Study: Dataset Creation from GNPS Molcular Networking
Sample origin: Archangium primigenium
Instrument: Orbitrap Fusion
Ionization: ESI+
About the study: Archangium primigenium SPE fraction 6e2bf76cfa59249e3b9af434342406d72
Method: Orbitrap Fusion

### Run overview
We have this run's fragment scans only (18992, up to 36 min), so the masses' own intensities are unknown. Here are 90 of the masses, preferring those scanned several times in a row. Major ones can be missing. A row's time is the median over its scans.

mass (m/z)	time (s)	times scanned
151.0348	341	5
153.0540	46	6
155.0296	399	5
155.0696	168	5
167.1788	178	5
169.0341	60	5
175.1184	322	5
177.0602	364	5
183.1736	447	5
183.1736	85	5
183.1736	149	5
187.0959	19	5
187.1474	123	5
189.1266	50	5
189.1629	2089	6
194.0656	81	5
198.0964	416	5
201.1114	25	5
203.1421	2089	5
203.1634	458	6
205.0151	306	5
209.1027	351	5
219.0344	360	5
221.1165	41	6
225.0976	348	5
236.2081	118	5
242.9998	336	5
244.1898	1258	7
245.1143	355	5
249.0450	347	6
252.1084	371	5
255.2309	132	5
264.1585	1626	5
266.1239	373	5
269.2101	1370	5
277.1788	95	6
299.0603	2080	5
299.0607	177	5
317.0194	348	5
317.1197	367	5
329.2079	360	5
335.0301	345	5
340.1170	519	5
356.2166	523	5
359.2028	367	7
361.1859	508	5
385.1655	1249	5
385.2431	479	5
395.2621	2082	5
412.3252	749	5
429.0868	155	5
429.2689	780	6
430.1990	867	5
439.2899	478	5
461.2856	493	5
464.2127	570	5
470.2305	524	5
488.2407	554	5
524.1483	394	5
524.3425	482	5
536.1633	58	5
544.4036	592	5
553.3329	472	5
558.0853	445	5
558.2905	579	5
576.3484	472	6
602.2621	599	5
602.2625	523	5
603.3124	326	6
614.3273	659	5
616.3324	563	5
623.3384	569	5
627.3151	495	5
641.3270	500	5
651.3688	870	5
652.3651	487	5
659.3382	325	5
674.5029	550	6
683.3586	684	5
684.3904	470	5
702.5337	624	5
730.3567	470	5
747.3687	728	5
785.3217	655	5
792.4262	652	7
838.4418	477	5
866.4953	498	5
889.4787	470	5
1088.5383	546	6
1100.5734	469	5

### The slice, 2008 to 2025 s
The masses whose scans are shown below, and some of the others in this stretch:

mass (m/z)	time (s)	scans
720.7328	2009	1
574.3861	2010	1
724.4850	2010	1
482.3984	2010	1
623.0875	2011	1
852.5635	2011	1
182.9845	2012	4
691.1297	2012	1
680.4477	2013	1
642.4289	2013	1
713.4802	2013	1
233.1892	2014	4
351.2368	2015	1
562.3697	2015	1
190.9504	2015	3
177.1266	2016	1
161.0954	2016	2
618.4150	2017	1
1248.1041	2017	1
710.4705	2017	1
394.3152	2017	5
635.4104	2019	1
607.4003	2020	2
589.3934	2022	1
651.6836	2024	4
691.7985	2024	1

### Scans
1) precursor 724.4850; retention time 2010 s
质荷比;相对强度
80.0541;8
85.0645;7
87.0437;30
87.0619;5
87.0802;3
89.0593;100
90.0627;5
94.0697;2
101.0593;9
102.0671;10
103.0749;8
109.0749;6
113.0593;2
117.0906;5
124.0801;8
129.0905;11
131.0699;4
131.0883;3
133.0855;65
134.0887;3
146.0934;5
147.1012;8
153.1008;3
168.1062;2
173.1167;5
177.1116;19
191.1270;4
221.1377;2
By mass alone: 147.1012 C7H15O3+, 133.0855 C6H13O3+, 129.0905 C7H13O2+, 103.0749 C5H11O2+, 101.0593 C5H9O2+, 89.0593 C4H9O2+, 87.0437 C4H7O2+, 85.0645 C5H9O+. Commonly read as 133.0855 (polyethylene glycol unit), 89.0593 (polyethylene glycol unit), though other structures fit. Ranked ion formulas (unconfirmed): C38H72NNaO8P+, score 0.14. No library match.

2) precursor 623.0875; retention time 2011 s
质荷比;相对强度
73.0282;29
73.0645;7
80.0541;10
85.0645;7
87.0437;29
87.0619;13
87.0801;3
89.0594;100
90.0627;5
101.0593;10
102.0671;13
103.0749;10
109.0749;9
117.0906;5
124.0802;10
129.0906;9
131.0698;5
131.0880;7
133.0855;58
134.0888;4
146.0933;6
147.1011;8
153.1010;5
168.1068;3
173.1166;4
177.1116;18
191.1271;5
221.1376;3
By mass alone: 147.1011 C7H15O3+, 133.0855 C6H13O3+, 129.0906 C7H13O2+, 103.0749 C5H11O2+, 101.0593 C5H9O2+, 89.0594 C4H9O2+, 87.0437 C4H7O2+, 85.0645 C5H9O+, 73.0645 C4H9O+, 73.0282 C3H5O2+. Commonly read as 133.0855 (polyethylene glycol unit), 89.0594 (polyethylene glycol unit), though other structures fit. Ranked ion formulas (unconfirmed): C23H27O18S+, score 0.31. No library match.

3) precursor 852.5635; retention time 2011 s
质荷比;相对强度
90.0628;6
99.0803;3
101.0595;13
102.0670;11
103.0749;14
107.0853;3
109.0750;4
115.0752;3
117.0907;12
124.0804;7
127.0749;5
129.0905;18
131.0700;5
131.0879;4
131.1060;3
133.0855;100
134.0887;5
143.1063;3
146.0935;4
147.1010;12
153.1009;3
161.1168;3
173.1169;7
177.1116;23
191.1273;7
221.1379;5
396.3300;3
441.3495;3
By mass alone: 173.1169 C9H17O3+, 147.1010 C7H15O3+, 133.0855 C6H13O3+, 129.0905 C7H13O2+, 127.0749 C7H11O2+, 117.0907 C6H13O2+, 103.0749 C5H11O2+, 101.0595 C5H9O2+. Commonly read as 133.0855 (polyethylene glycol unit), though other structures fit. No formula scored well. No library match.

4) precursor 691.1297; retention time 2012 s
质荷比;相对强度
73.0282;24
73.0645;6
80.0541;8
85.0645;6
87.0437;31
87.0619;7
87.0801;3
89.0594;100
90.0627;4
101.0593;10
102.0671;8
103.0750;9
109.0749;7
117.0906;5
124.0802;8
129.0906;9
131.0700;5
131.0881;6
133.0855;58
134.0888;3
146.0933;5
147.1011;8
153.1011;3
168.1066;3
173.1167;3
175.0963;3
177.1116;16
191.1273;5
By mass alone: 147.1011 C7H15O3+, 133.0855 C6H13O3+, 129.0906 C7H13O2+, 103.0750 C5H11O2+, 101.0593 C5H9O2+, 89.0594 C4H9O2+, 87.0437 C4H7O2+, 85.0645 C5H9O+, 73.0645 C4H9O+, 73.0282 C3H5O2+. Commonly read as 133.0855 (polyethylene glycol unit), 89.0594 (polyethylene glycol unit), though other structures fit. Ranked ion formulas (unconfirmed): C31H31O16S+, score 0.10. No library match.

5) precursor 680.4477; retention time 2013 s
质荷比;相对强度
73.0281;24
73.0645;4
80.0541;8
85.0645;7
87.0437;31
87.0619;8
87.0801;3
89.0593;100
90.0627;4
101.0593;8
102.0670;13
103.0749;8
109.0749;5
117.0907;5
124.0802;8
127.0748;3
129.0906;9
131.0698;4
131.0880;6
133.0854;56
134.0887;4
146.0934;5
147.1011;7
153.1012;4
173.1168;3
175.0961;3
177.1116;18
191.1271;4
Ranked ion formulas (unconfirmed): C34H67NO10P+, score 0.56. Assuming C34H67NO10P+: assigned ions: 147.1011 C7H15O3+, 131.0698 C6H11O3+, 129.0906 C7H13O2+, 117.0907 C6H13O2+, 103.0749 C5H11O2+, 101.0593 C5H9O2+, 87.0437 C4H7O2+, 85.0645 C5H9O+, 73.0645 C4H9O+, 73.0281 C3H5O2+. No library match.

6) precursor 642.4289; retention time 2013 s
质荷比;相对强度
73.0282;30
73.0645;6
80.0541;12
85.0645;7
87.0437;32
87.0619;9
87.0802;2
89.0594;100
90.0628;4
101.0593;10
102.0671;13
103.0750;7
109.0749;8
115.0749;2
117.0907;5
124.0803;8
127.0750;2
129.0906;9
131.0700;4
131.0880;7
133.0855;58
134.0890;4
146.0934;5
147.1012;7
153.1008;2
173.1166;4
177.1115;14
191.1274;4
By mass alone: 147.1012 C7H15O3+, 133.0855 C6H13O3+, 129.0906 C7H13O2+, 103.0750 C5H11O2+, 101.0593 C5H9O2+, 89.0594 C4H9O2+, 87.0437 C4H7O2+, 85.0645 C5H9O+, 73.0645 C4H9O+, 73.0282 C3H5O2+. Commonly read as 133.0855 (polyethylene glycol unit), 89.0594 (polyethylene glycol unit), though other structures fit. No formula scored well. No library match.

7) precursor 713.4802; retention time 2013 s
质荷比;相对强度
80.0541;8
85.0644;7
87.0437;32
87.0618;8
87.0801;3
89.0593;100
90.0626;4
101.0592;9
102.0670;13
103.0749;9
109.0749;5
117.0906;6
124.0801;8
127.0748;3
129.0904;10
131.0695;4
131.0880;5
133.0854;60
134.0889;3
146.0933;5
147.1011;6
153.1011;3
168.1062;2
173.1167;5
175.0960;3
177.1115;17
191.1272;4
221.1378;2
Ranked ion formulas (unconfirmed): C39H69O11+, score 0.66. If right, neutral C39H68O11, [M+H]+. Assuming C39H69O11+: fragments: 191.1272 C9H19O4+, 173.1167 C9H17O3+, 147.1011 C7H15O3+, 131.0695 C6H11O3+, 129.0904 C7H13O2+, 117.0906 C6H13O2+, 103.0749 C5H11O2+, 101.0592 C5H9O2+, 87.0437 C4H7O2+, 85.0644 C5H9O+. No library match.

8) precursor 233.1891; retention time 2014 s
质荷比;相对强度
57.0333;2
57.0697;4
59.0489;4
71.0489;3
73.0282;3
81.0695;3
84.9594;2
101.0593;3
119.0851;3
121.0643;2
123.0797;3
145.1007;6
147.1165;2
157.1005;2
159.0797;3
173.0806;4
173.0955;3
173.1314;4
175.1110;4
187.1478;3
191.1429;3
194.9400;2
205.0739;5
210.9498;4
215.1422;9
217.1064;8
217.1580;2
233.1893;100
Tentative composition C16H25O+. The call may need more than this one scan.
Peak formulas, by exact mass:
57.0333 C3H5O+
57.0697 C4H9+
59.0489 C3H7O+
71.0489 C4H7O+
81.0695 C6H9+
119.0851 C9H11+
121.0643 C8H9O+
123.0797 C8H11O+
145.1007 C11H13+ loss of C5H12O
147.1165 C11H15+ loss of C5H10O
173.1314 C13H17+ loss of C3H8O
175.1110 C12H15O+ loss of C4H10
187.1478 C14H19+ loss of C2H6O
191.1429 C13H19O+ loss of C3H6
217.1580 C15H21O+ loss of CH4
233.1893 C16H25O+ precursor

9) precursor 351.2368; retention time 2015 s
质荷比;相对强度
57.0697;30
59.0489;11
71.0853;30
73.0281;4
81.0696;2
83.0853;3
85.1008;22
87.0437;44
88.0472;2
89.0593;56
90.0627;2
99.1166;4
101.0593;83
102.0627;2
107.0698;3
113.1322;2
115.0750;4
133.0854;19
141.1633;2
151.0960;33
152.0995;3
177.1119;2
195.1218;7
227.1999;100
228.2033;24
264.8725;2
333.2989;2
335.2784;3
C17H35O7+; most likely C17H34O7 as [M+H]+. No structure assigned.
Peak formulas, by exact mass:
57.0697 C4H9+
59.0489 C3H7O+
71.0853 C5H11+
85.1008 C6H13+
87.0437 C4H7O2+
89.0593 C4H9O2+
101.0593 C5H9O2+
133.0854 C6H13O3+
151.0960 C6H15O4+
195.1218 C8H19O5+
227.1999 C14H27O2+

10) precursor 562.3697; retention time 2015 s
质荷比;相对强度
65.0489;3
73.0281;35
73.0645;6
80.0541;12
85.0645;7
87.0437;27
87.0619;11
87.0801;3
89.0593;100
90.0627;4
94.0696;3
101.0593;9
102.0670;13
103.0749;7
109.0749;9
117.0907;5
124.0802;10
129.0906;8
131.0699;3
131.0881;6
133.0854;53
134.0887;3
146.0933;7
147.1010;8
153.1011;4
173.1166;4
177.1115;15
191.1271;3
Ranked ion formulas (unconfirmed): C25H57NO10P+, score 0.72. Assuming C25H57NO10P+: peaks explained: 177.1115 C8H17O4+, 173.1166 C9H17O3+, 147.1010 C7H15O3+, 133.0854 C6H13O3+, 129.0906 C7H13O2+, 117.0907 C6H13O2+, 103.0749 C5H11O2+, 101.0593 C5H9O2+, 89.0593 C4H9O2+, 87.0437 C4H7O2+, 85.0645 C5H9O+, 73.0645 C4H9O+, 73.0281 C3H5O2+. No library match.

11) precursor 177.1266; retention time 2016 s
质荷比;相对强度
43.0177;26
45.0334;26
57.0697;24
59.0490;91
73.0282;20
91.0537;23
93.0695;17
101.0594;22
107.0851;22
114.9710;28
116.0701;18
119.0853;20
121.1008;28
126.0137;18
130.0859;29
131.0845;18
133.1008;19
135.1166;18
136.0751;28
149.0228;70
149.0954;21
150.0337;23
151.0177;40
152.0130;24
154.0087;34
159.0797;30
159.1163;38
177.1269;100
C12H17O+; most likely C12H16O as [M+H]+. No structure assigned.

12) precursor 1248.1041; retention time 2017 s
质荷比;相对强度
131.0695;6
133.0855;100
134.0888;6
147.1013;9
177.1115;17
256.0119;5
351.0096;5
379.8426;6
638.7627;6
By mass alone: 147.1013 C7H15O3+, 133.0855 C6H13O3+, 131.0695 C6H11O3+. Commonly read as 133.0855 (polyethylene glycol unit), though other structures fit. No formula scored well. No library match.

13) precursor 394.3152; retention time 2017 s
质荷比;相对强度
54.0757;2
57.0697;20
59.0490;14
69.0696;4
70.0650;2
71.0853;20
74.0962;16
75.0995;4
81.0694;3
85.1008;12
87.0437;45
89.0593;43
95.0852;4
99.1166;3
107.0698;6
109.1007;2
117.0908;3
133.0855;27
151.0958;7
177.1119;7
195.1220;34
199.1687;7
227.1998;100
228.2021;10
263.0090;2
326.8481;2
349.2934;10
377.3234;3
C20H44NO6+; most likely C20H40O6 as [M+NH4]+. No structure assigned.
Peak formulas, by exact mass:
57.0697 C4H9+
59.0490 C3H7O+
71.0853 C5H11+
85.1008 C6H13+
87.0437 C4H7O2+
89.0593 C4H9O2+
95.0852 C7H11+
107.0698 C4H11O3+
133.0855 C6H13O3+
151.0958 C6H15O4+
177.1119 C8H17O4+
195.1220 C8H19O5+
199.1687 C12H23O2+
349.2934 C19H41O5+ loss of CH3NO
Possible structures for C20H40O6 [M+NH4]+ (probability):
27% 2-[2-[2-(2-hydroxyethoxy)ethoxy]ethoxy]ethyl dodecanoate, CCCCCCCCCCCC(=O)OCCOCCOCCOCCO
73% something else

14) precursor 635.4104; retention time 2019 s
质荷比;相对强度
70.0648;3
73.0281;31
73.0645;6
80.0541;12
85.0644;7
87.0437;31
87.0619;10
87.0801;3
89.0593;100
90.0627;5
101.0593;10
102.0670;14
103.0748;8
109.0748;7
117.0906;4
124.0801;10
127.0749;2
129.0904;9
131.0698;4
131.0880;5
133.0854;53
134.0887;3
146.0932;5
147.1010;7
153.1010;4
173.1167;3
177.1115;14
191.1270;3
By mass alone: 147.1010 C7H15O3+, 133.0854 C6H13O3+, 129.0904 C7H13O2+, 103.0748 C5H11O2+, 101.0593 C5H9O2+, 89.0593 C4H9O2+, 87.0437 C4H7O2+, 85.0644 C5H9O+, 73.0645 C4H9O+, 73.0281 C3H5O2+. Commonly read as 133.0854 (polyethylene glycol unit), 89.0593 (polyethylene glycol unit), though other structures fit. Ranked ion formulas (unconfirmed): C34H60NaO9+, score 0.17; C31H64KO10+, score 0.12. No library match.

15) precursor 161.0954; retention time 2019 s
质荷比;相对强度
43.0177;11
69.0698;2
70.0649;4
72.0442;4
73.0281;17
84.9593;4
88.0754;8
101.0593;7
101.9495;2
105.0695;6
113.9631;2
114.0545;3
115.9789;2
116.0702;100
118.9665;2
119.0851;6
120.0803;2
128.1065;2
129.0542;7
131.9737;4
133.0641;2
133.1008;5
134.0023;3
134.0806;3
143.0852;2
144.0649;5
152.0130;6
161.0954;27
Composition C11H13O+; not identified further. Another ion of the same compound would help confirm this. Much of the strong signal is not assigned to this ion.

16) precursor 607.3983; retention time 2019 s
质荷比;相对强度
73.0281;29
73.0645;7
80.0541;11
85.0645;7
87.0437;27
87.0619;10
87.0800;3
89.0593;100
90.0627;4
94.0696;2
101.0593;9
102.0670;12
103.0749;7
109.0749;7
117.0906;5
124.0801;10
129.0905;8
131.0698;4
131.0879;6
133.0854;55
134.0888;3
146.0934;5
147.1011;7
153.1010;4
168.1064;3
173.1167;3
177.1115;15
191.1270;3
By mass alone: 147.1011 C7H15O3+, 133.0854 C6H13O3+, 129.0905 C7H13O2+, 117.0906 C6H13O2+, 103.0749 C5H11O2+, 101.0593 C5H9O2+, 89.0593 C4H9O2+, 87.0437 C4H7O2+, 85.0645 C5H9O+, 73.0645 C4H9O+, 73.0281 C3H5O2+. Commonly read as 133.0854 (polyethylene glycol unit), 89.0593 (polyethylene glycol unit), though other structures fit. No formula scored well. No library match.

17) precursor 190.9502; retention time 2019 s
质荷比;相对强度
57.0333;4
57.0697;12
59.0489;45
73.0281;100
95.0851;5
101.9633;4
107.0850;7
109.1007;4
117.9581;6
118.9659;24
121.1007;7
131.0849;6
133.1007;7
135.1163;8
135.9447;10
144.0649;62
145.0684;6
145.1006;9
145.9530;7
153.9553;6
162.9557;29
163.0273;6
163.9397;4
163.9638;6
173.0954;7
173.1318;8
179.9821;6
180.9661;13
Precursor loses CO to 162.9557. No formula scored well. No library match.

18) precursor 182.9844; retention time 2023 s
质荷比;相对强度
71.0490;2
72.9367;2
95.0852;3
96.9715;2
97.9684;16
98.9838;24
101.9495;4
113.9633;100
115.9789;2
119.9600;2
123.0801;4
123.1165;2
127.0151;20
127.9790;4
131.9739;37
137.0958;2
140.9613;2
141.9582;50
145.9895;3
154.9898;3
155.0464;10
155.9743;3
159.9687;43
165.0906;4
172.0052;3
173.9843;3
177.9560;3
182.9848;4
Probably not a sample metabolite as such: iron adduct ion, FeC5H7N2O2+.

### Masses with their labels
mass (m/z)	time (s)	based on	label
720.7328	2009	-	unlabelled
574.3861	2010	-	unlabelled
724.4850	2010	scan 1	unlabelled
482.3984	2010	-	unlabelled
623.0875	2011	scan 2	unlabelled
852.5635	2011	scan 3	unlabelled
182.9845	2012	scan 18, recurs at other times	probably an iron adduct ion (perhaps background, or a peak's tail)
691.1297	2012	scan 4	unlabelled
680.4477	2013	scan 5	unlabelled
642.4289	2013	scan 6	unlabelled
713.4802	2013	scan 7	unlabelled
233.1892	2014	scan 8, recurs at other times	tentatively C16H25O+ (perhaps background, or a peak's tail)
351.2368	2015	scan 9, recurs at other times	probably C17H34O7 [M+H]+ (perhaps background, or a peak's tail)
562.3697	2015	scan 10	unlabelled
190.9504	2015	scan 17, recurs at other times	unlabelled (perhaps background, or a peak's tail)
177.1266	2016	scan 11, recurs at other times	probably C12H16O [M+H]+ (perhaps background, or a peak's tail)
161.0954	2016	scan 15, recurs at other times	probably C11H13O+ (the spectrum may be mixed) (perhaps background, or a peak's tail)
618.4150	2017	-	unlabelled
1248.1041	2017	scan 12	unlabelled
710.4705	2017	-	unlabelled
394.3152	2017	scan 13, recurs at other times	probably C20H40O6 [M+NH4]+ (perhaps background, or a peak's tail)
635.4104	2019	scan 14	unlabelled
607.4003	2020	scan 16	unlabelled
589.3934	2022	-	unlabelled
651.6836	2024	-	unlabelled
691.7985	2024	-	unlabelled